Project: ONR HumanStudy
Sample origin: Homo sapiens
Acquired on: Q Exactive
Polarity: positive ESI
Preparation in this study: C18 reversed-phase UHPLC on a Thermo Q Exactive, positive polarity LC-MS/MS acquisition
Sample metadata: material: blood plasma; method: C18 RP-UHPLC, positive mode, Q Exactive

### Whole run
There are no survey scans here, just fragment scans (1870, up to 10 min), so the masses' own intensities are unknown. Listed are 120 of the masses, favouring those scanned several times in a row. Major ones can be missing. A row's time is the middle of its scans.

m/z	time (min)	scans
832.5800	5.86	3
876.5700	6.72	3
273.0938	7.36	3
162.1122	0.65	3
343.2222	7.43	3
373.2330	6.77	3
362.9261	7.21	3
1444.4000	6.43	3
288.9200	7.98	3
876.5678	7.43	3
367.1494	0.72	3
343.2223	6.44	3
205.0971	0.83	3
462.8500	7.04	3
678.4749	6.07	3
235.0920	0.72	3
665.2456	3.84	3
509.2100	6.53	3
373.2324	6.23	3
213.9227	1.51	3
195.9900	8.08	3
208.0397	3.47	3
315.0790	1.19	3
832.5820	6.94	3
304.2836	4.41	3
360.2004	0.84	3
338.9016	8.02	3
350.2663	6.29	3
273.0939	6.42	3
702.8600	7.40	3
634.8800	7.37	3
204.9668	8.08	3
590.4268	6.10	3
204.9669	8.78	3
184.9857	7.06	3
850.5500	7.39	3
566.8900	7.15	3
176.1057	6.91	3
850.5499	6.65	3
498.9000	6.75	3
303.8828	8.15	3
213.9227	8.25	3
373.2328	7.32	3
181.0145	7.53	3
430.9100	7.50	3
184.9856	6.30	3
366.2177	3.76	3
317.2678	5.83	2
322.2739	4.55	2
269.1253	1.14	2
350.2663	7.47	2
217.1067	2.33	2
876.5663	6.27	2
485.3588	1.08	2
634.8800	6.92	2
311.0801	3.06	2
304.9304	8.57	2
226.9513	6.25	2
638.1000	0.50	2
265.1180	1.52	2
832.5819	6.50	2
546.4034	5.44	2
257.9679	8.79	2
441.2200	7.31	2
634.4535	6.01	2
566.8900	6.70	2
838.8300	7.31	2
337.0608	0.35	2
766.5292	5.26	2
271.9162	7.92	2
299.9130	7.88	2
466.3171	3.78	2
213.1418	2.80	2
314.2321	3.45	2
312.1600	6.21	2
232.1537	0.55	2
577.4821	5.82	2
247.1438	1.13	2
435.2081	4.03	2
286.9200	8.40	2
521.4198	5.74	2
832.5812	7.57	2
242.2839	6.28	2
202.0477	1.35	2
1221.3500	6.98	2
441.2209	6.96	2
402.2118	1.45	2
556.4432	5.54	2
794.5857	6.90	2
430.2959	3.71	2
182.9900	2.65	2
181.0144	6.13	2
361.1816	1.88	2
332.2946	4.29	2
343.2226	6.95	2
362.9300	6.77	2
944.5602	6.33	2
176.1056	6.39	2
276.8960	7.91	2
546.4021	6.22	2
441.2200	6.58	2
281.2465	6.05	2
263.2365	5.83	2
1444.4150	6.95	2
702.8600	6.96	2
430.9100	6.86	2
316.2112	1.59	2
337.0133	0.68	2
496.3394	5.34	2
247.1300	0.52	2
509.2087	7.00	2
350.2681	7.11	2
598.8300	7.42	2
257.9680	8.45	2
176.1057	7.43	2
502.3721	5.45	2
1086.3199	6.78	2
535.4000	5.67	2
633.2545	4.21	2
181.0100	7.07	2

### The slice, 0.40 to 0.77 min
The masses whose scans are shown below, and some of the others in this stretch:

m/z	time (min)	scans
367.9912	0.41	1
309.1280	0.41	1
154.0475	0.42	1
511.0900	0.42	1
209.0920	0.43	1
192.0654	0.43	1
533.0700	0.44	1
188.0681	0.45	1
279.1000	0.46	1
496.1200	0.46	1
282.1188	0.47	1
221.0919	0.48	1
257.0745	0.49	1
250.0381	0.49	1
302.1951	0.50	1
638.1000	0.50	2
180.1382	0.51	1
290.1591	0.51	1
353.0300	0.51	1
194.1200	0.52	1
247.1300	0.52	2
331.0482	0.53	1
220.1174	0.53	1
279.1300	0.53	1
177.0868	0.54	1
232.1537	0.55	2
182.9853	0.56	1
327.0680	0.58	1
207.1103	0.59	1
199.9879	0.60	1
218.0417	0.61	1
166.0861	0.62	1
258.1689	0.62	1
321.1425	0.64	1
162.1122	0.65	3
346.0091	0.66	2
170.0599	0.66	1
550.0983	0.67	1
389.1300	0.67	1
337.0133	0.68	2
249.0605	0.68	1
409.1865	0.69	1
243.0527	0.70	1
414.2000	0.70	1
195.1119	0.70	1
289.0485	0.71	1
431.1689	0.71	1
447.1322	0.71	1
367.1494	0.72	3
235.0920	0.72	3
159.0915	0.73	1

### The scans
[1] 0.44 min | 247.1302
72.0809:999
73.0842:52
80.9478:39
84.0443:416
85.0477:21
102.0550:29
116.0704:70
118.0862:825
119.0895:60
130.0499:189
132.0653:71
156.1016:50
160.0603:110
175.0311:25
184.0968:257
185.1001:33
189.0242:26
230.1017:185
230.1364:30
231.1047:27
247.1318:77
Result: Tentatively gamma-glutamylvaline, CC(C)C(NC(=O)CCC(N)C(=O)O)C(=O)O (C10H18N2O5, [M+H]+). Estimated probability 0.70.
Fragment ions: 72.0809: C4H10N+; 84.0443: C4H6NO+; 116.0704: C5H10NO2+; 118.0862: C5H12NO2+; 130.0499: C5H8NO3+; 132.0653: C5H10NO3+; 156.1016: C8H14NO2+ loss of C2H5NO3; 160.0603: C6H10NO4+ loss of C4H9NO; 184.0968: C9H14NO3+ loss of CH5NO2; 230.1017: C10H16NO5+ loss of NH3
Structure candidates for C10H18N2O5 [M+H]+, most likely first: gamma-glutamylvaline, CC(C)C(NC(=O)CCC(N)C(=O)O)C(=O)O: 0.70; 2-amino-5-[[(1S)-1-carboxybutyl]amino]-5-oxopentanoic acid, CCCC(NC(=O)CCC(N)C(=O)O)C(=O)O: 0.04; something else: 0.26

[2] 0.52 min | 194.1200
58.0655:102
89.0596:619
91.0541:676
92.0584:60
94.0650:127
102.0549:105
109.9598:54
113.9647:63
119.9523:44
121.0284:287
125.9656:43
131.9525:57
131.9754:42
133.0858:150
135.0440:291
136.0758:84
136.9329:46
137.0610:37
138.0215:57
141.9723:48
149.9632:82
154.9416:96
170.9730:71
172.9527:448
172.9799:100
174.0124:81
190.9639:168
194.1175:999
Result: Ion C11H16NO2+, likely [M+H]+ of C11H15NO2; structure open. Estimated probability 0.85.
Fragment ions: 58.0655: C3H8N+; 91.0541: C7H7+; 94.0650: C6H8N+; 102.0549: C4H8NO2+ loss of C7H8; 121.0284: C7H5O2+ loss of C4H11N; 135.0440: C8H7O2+ loss of C3H9N; 136.0758: C8H10NO+ loss of C3H6O; 194.1175: C11H16NO2+ (precursor)

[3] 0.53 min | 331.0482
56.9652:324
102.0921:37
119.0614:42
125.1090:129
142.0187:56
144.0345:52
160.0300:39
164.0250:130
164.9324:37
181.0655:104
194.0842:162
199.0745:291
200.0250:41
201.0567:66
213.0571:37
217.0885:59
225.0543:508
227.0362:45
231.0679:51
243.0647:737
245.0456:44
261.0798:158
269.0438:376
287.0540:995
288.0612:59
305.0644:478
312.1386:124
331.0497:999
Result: Likely metal adduct ion. Estimated probability 0.50.

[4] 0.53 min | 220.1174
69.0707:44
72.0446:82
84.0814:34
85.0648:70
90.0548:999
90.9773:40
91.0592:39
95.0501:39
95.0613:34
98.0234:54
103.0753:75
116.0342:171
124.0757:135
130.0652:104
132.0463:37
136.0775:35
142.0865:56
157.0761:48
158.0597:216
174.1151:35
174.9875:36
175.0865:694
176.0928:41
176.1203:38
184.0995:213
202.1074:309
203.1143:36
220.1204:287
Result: Likely pantothenic acid, CC(C)(CO)C(O)C(=O)NCCC(=O)O (C9H17NO5, [M+H]+). Estimated probability 0.89.
Fragment ions: 69.0707: C5H9+; 72.0446: C3H6NO+; 85.0648: C5H9O+; 90.0548: C3H8NO2+; 98.0234: C4H4NO2+; 103.0753: C5H11O2+ (piece *C(O)C(C)(C)CO); 116.0342: C4H6NO3+ (piece *C(=O)NCCC(=O)O); 124.0757: C7H10NO+; 130.0652: C9H8N+; 142.0865: C7H12NO2+ loss of C2H6O3; 202.1074: C9H16NO4+ loss of H2O; 220.1204: C9H18NO5+ (precursor)
Structure candidates for C9H17NO5 [M+H]+, most likely first: pantothenic acid, CC(C)(CO)C(O)C(=O)NCCC(=O)O: 0.89; something else: 0.11

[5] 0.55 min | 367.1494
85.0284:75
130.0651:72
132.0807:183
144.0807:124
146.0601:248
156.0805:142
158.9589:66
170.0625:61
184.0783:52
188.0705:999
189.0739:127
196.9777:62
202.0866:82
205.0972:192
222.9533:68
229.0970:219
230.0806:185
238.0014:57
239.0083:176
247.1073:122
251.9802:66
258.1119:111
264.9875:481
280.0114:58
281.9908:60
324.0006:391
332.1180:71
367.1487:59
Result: Tentatively Tryptophan 2-C-mannoside, NC(Cc1c(C2OC(CO)C(O)C(O)C2O)[nH]c2ccccc12)C(=O)O (C17H22N2O7, [M+H]+). Estimated probability 0.54.
Fragment ions: 85.0284: C4H5O2+; 130.0651: C9H8N+; 132.0807: C9H10N+; 144.0807: C10H10N+; 146.0601: C9H8NO+; 156.0805: C11H10N+; 188.0705: C11H10NO2+; 202.0866: C12H12NO2+; 205.0972: C11H13N2O2+; 229.0970: C13H13N2O2+; 230.0806: C13H12NO3+; 247.1073: C13H15N2O3+; 258.1119: C15H16NO3+; 367.1487: C17H23N2O7+ (precursor)
Structure candidates for C17H22N2O7 [M+H]+, most likely first: Tryptophan 2-C-mannoside, NC(Cc1c(C2OC(CO)C(O)C(O)C2O)[nH]c2ccccc12)C(=O)O: 0.54; 1-beta-D-Glucopyranosyl-L-tryptophan, NC(Cc1cn(C2OC(CO)C(O)C(O)C2O)c2ccccc12)C(=O)O: 0.17; something else: 0.29

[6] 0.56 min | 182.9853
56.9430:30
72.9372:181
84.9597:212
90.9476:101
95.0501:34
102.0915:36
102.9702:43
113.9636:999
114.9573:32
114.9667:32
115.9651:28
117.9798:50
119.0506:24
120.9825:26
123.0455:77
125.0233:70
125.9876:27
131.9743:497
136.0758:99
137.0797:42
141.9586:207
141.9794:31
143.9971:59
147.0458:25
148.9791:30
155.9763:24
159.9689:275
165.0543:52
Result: Likely inorganic or metal-containing ion. Estimated probability 0.80.

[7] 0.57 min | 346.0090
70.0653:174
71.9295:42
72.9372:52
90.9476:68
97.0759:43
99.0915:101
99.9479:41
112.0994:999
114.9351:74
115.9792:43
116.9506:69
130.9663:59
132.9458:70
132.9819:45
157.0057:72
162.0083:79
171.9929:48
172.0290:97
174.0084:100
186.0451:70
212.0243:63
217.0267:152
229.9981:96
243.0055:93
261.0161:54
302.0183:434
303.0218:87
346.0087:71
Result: Precursor loses CO2 to 302.0183. Fragments with one fitting formula: 99.0915 C5H11N2+, 70.0653 C4H8N+. No formula scored well. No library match.

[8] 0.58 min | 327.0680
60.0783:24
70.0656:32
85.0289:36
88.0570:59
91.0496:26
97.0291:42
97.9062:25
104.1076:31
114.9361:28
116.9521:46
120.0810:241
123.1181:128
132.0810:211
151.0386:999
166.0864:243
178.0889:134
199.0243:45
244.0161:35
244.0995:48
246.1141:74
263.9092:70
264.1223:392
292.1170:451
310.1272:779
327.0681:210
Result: Fragments with one fitting formula: 120.0810 C8H10N+. No formula scored well. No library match.

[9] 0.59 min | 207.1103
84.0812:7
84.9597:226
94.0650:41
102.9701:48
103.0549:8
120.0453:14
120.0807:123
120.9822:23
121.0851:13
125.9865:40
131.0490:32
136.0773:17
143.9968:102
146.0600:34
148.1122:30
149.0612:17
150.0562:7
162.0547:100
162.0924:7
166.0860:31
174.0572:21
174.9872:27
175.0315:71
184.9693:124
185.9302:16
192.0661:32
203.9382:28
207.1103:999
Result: Ion formula probably C9H16N2NaO2+. Another ion of the same compound would help confirm this.

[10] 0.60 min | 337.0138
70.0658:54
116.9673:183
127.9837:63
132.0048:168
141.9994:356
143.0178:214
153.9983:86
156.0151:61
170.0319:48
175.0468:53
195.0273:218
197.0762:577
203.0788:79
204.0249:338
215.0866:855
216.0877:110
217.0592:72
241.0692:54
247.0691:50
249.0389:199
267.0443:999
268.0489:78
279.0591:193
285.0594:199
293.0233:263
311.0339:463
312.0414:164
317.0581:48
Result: Precursor loses CO2 to 293.0233. Fragments with one fitting formula: 70.0658 C4H8N+. No formula scored well. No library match.

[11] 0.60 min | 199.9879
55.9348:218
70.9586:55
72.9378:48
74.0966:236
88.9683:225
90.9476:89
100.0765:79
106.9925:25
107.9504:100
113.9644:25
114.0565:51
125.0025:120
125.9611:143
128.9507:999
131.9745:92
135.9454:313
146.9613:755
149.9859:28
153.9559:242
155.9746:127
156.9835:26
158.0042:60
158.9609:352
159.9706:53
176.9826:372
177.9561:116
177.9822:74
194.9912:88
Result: Likely inorganic or metal-containing ion. Estimated probability 0.80.

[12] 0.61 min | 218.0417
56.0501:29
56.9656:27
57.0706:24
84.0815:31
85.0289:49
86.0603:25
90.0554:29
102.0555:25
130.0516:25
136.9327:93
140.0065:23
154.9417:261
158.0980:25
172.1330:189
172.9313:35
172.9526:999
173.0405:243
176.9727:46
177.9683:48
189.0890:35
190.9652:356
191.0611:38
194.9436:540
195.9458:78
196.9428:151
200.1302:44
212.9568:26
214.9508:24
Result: The ion is C9H9NNaO4+. Another ion of the same compound would help confirm this. Some main peaks are unassigned, so the spectrum may be mixed.

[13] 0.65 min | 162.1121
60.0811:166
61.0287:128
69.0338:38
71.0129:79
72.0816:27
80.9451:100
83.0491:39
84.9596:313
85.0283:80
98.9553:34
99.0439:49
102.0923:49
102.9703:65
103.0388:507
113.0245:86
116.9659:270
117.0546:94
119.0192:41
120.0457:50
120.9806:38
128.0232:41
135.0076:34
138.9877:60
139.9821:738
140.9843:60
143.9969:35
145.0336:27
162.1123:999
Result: The ion is C7H16NO3+.

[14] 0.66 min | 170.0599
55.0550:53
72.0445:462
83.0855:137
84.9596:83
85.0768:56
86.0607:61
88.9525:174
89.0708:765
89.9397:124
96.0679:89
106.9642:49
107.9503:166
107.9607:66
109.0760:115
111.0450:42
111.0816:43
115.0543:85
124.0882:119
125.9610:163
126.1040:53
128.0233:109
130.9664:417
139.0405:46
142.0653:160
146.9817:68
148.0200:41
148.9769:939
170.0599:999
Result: Ion formula probably C11H8NO+. Another ion of the same compound would help confirm this. Some main peaks are unassigned, so the spectrum may be mixed.

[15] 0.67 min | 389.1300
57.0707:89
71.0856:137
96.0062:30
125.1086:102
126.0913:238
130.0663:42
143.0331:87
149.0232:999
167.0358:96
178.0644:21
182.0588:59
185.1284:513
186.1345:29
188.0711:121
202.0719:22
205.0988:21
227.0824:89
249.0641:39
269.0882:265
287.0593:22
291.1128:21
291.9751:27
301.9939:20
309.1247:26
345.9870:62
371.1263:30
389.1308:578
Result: Appears at about the same time as scan 5, and the two masses fit one molecule, C17H22N2O7, as [M+H]+ there and [M+Na]+ here. That would make the ion C17H22N2NaO7+.
Fragment ions: 57.0707: C4H9+; 71.0856: C5H11+; 126.0913: C7H12NO+; 143.0331: C6H7O4+; 149.0232: C8H5O3+; 185.1284: C9H17N2O2+; 188.0711: C11H10NO2+; 269.0882: C13H14N2NaO3+; 389.1308: C17H22N2NaO7+ (precursor)
Structure candidates for C17H22N2O7 [M+Na]+, most likely first: O=CC(NC(Cc1c[nH]c2ccccc12)C(=O)O)C(O)C(O)C(O)CO (in silico): 0.18; something else: 0.82

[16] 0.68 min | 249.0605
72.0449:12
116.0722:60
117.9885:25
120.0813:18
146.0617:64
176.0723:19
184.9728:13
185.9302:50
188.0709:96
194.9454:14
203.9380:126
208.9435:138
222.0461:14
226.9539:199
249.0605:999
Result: Fragments with one fitting formula: 72.0449 C3H6NO+. No formula scored well. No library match.

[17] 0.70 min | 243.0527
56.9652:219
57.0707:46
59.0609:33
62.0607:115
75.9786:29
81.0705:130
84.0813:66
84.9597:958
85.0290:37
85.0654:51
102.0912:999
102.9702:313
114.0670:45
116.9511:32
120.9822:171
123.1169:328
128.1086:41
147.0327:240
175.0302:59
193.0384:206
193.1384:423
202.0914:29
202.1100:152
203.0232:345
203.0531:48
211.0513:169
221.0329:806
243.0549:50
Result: Fragments with one fitting formula: 85.0654 C5H9O+, 84.0813 C5H10N+, 81.0705 C6H9+, 62.0607 C2H8NO+. No formula scored well. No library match.

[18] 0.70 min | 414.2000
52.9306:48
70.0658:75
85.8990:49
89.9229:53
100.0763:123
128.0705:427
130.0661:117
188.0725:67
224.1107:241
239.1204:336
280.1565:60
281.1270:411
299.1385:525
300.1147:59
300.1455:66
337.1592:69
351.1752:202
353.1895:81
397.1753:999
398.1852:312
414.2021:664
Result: Precursor loses NH3 to 397.1753. Fragments with one fitting formula: 130.0661 C9H8N+, 100.0763 C5H10NO+, 70.0658 C4H8N+. No formula scored well. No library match.

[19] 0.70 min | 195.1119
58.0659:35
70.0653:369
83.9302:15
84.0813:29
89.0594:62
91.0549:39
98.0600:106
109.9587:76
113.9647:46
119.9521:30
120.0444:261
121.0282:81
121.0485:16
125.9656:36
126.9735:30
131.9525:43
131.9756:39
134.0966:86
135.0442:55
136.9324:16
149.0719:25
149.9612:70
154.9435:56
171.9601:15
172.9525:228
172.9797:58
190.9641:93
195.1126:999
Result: Ion C10H15N2O2+, likely [M+H]+ of C10H14N2O2; structure open. Estimated probability 0.82.
Fragment ions: 58.0659: C3H8N+; 70.0653: C4H8N+; 84.0813: C5H10N+; 91.0549: C7H7+; 98.0600: C5H8NO+ loss of C5H7NO; 120.0444: C7H6NO+ loss of C3H9NO; 121.0282: C7H5O2+ loss of C3H10N2; 134.0966: C9H12N+ loss of CH3NO2; 135.0442: C8H7O2+ loss of C2H8N2; 149.0719: C8H9N2O+ loss of C2H6O; 195.1126: C10H15N2O2+ (precursor)
Structure candidates for C10H14N2O2 [M+H]+, most likely first: O=C1C2CCCN2C(=O)C2CCCN12: 0.48; C=CCC1NC(=O)C2CCCN2C1=O: 0.03; something else: 0.49

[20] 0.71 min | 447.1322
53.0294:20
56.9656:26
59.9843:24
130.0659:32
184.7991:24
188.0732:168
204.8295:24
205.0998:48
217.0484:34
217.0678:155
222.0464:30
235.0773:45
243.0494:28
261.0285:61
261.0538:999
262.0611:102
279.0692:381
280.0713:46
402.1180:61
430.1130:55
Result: Candidate ion formulas, none certain: C20H23N4O6S+, score 0.12. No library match.

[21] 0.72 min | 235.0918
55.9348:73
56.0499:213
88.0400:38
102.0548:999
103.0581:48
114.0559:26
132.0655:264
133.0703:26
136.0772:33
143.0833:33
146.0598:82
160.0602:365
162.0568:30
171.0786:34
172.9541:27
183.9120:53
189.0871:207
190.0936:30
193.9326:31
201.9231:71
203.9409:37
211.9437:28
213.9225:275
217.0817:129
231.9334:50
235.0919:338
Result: Likely Ethylenediaminetriacetic acid, O=C(O)CNCCN(CC(=O)O)CC(=O)O (C8H14N2O6, [M+H]+). Estimated probability 0.71. Class: Carboxylic acids and derivatives.
Fragment ions: 56.0499: C3H6N+; 102.0548: C4H8NO2+ (piece *CCNCC(=O)O); 132.0655: C5H10NO3+; 160.0602: C6H10NO4+ (piece *CCN(CC(=O)O)CC(=O)O); 189.0871: C7H13N2O4+ loss of CH2O2; 217.0817: C8H13N2O5+ loss of H2O; 235.0919: C8H15N2O6+ (precursor)
Structure candidates for C8H14N2O6 [M+H]+, most likely first: Ethylenediaminetriacetic acid, O=C(O)CNCCN(CC(=O)O)CC(=O)O: 0.71; something else: 0.29

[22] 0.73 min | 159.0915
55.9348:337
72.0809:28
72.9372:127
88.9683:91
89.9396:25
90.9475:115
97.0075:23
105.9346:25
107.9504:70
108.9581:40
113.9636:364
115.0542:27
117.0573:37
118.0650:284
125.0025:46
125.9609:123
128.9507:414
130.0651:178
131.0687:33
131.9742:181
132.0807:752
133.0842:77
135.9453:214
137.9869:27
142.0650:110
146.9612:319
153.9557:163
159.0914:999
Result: The ion is C10H11N2+. Some main peaks are unassigned, so the spectrum may be mixed.

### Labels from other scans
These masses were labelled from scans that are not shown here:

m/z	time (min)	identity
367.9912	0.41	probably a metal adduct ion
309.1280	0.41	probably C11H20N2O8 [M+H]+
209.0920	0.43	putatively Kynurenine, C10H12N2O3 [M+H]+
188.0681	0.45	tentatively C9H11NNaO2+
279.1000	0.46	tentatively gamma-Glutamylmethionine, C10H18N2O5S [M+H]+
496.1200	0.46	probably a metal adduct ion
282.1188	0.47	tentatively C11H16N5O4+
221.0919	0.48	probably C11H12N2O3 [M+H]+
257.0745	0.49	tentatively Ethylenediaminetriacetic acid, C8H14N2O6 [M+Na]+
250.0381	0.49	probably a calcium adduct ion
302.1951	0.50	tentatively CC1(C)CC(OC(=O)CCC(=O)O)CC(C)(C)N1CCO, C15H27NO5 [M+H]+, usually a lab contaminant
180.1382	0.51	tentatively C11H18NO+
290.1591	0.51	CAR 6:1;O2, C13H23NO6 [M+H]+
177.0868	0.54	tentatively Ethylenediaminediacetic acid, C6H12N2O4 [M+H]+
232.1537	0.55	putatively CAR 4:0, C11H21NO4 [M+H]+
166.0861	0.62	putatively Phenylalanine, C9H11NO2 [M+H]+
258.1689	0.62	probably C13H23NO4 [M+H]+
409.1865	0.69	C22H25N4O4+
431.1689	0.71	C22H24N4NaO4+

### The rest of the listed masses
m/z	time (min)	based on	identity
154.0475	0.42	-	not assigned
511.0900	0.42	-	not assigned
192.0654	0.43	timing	probably [M+H-NH3]+ of the molecule that gives 209.0920 (putatively Kynurenine)
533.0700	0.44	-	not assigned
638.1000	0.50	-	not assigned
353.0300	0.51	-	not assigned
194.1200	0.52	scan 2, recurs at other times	probably C11H15NO2 [M+H]+ (perhaps background, or a peak's tail)
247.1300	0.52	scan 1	tentatively gamma-glutamylvaline, C10H18N2O5 [M+H]+
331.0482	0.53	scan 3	probably a metal adduct ion
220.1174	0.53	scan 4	likely pantothenic acid, C9H17NO5 [M+H]+
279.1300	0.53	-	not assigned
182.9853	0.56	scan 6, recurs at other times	probably an inorganic or metal-containing ion (perhaps background, or a peak's tail)
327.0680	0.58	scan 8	not assigned
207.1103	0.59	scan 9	tentatively C9H16N2NaO2+
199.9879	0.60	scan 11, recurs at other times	probably an inorganic or metal-containing ion (perhaps background, or a peak's tail)
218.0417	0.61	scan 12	probably C9H9NNaO4+ (the spectrum may be mixed)
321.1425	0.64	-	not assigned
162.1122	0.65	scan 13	probably C7H16NO3+
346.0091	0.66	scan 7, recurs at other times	not assigned (perhaps background, or a peak's tail)
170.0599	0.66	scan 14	tentatively C11H8NO+ (the spectrum may be mixed)
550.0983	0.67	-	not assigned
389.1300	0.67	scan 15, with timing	probably [M+Na]+ of the molecule that gives 367.1494 (tentatively Tryptophan 2-C-mannoside)
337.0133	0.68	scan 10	not assigned
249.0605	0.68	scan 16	not assigned
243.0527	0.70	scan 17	not assigned
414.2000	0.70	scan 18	not assigned
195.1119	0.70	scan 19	probably C10H14N2O2 [M+H]+
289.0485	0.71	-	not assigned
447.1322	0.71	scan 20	not assigned
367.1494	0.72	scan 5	tentatively Tryptophan 2-C-mannoside, C17H22N2O7 [M+H]+
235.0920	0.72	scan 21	likely Ethylenediaminetriacetic acid, C8H14N2O6 [M+H]+
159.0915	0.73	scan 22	probably C10H11N2+ (the spectrum may be mixed)

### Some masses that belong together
- At 0.43 min, 2 masses probably come from one molecule, putatively Kynurenine (C10H12N2O3): 209.0920 [M+H]+ and 192.0654 [M+H-NH3]+.
- At 0.72 min, 2 masses probably come from one molecule, tentatively Tryptophan 2-C-mannoside (C17H22N2O7): 367.1494 [M+H]+ and 389.1300 [M+Na]+.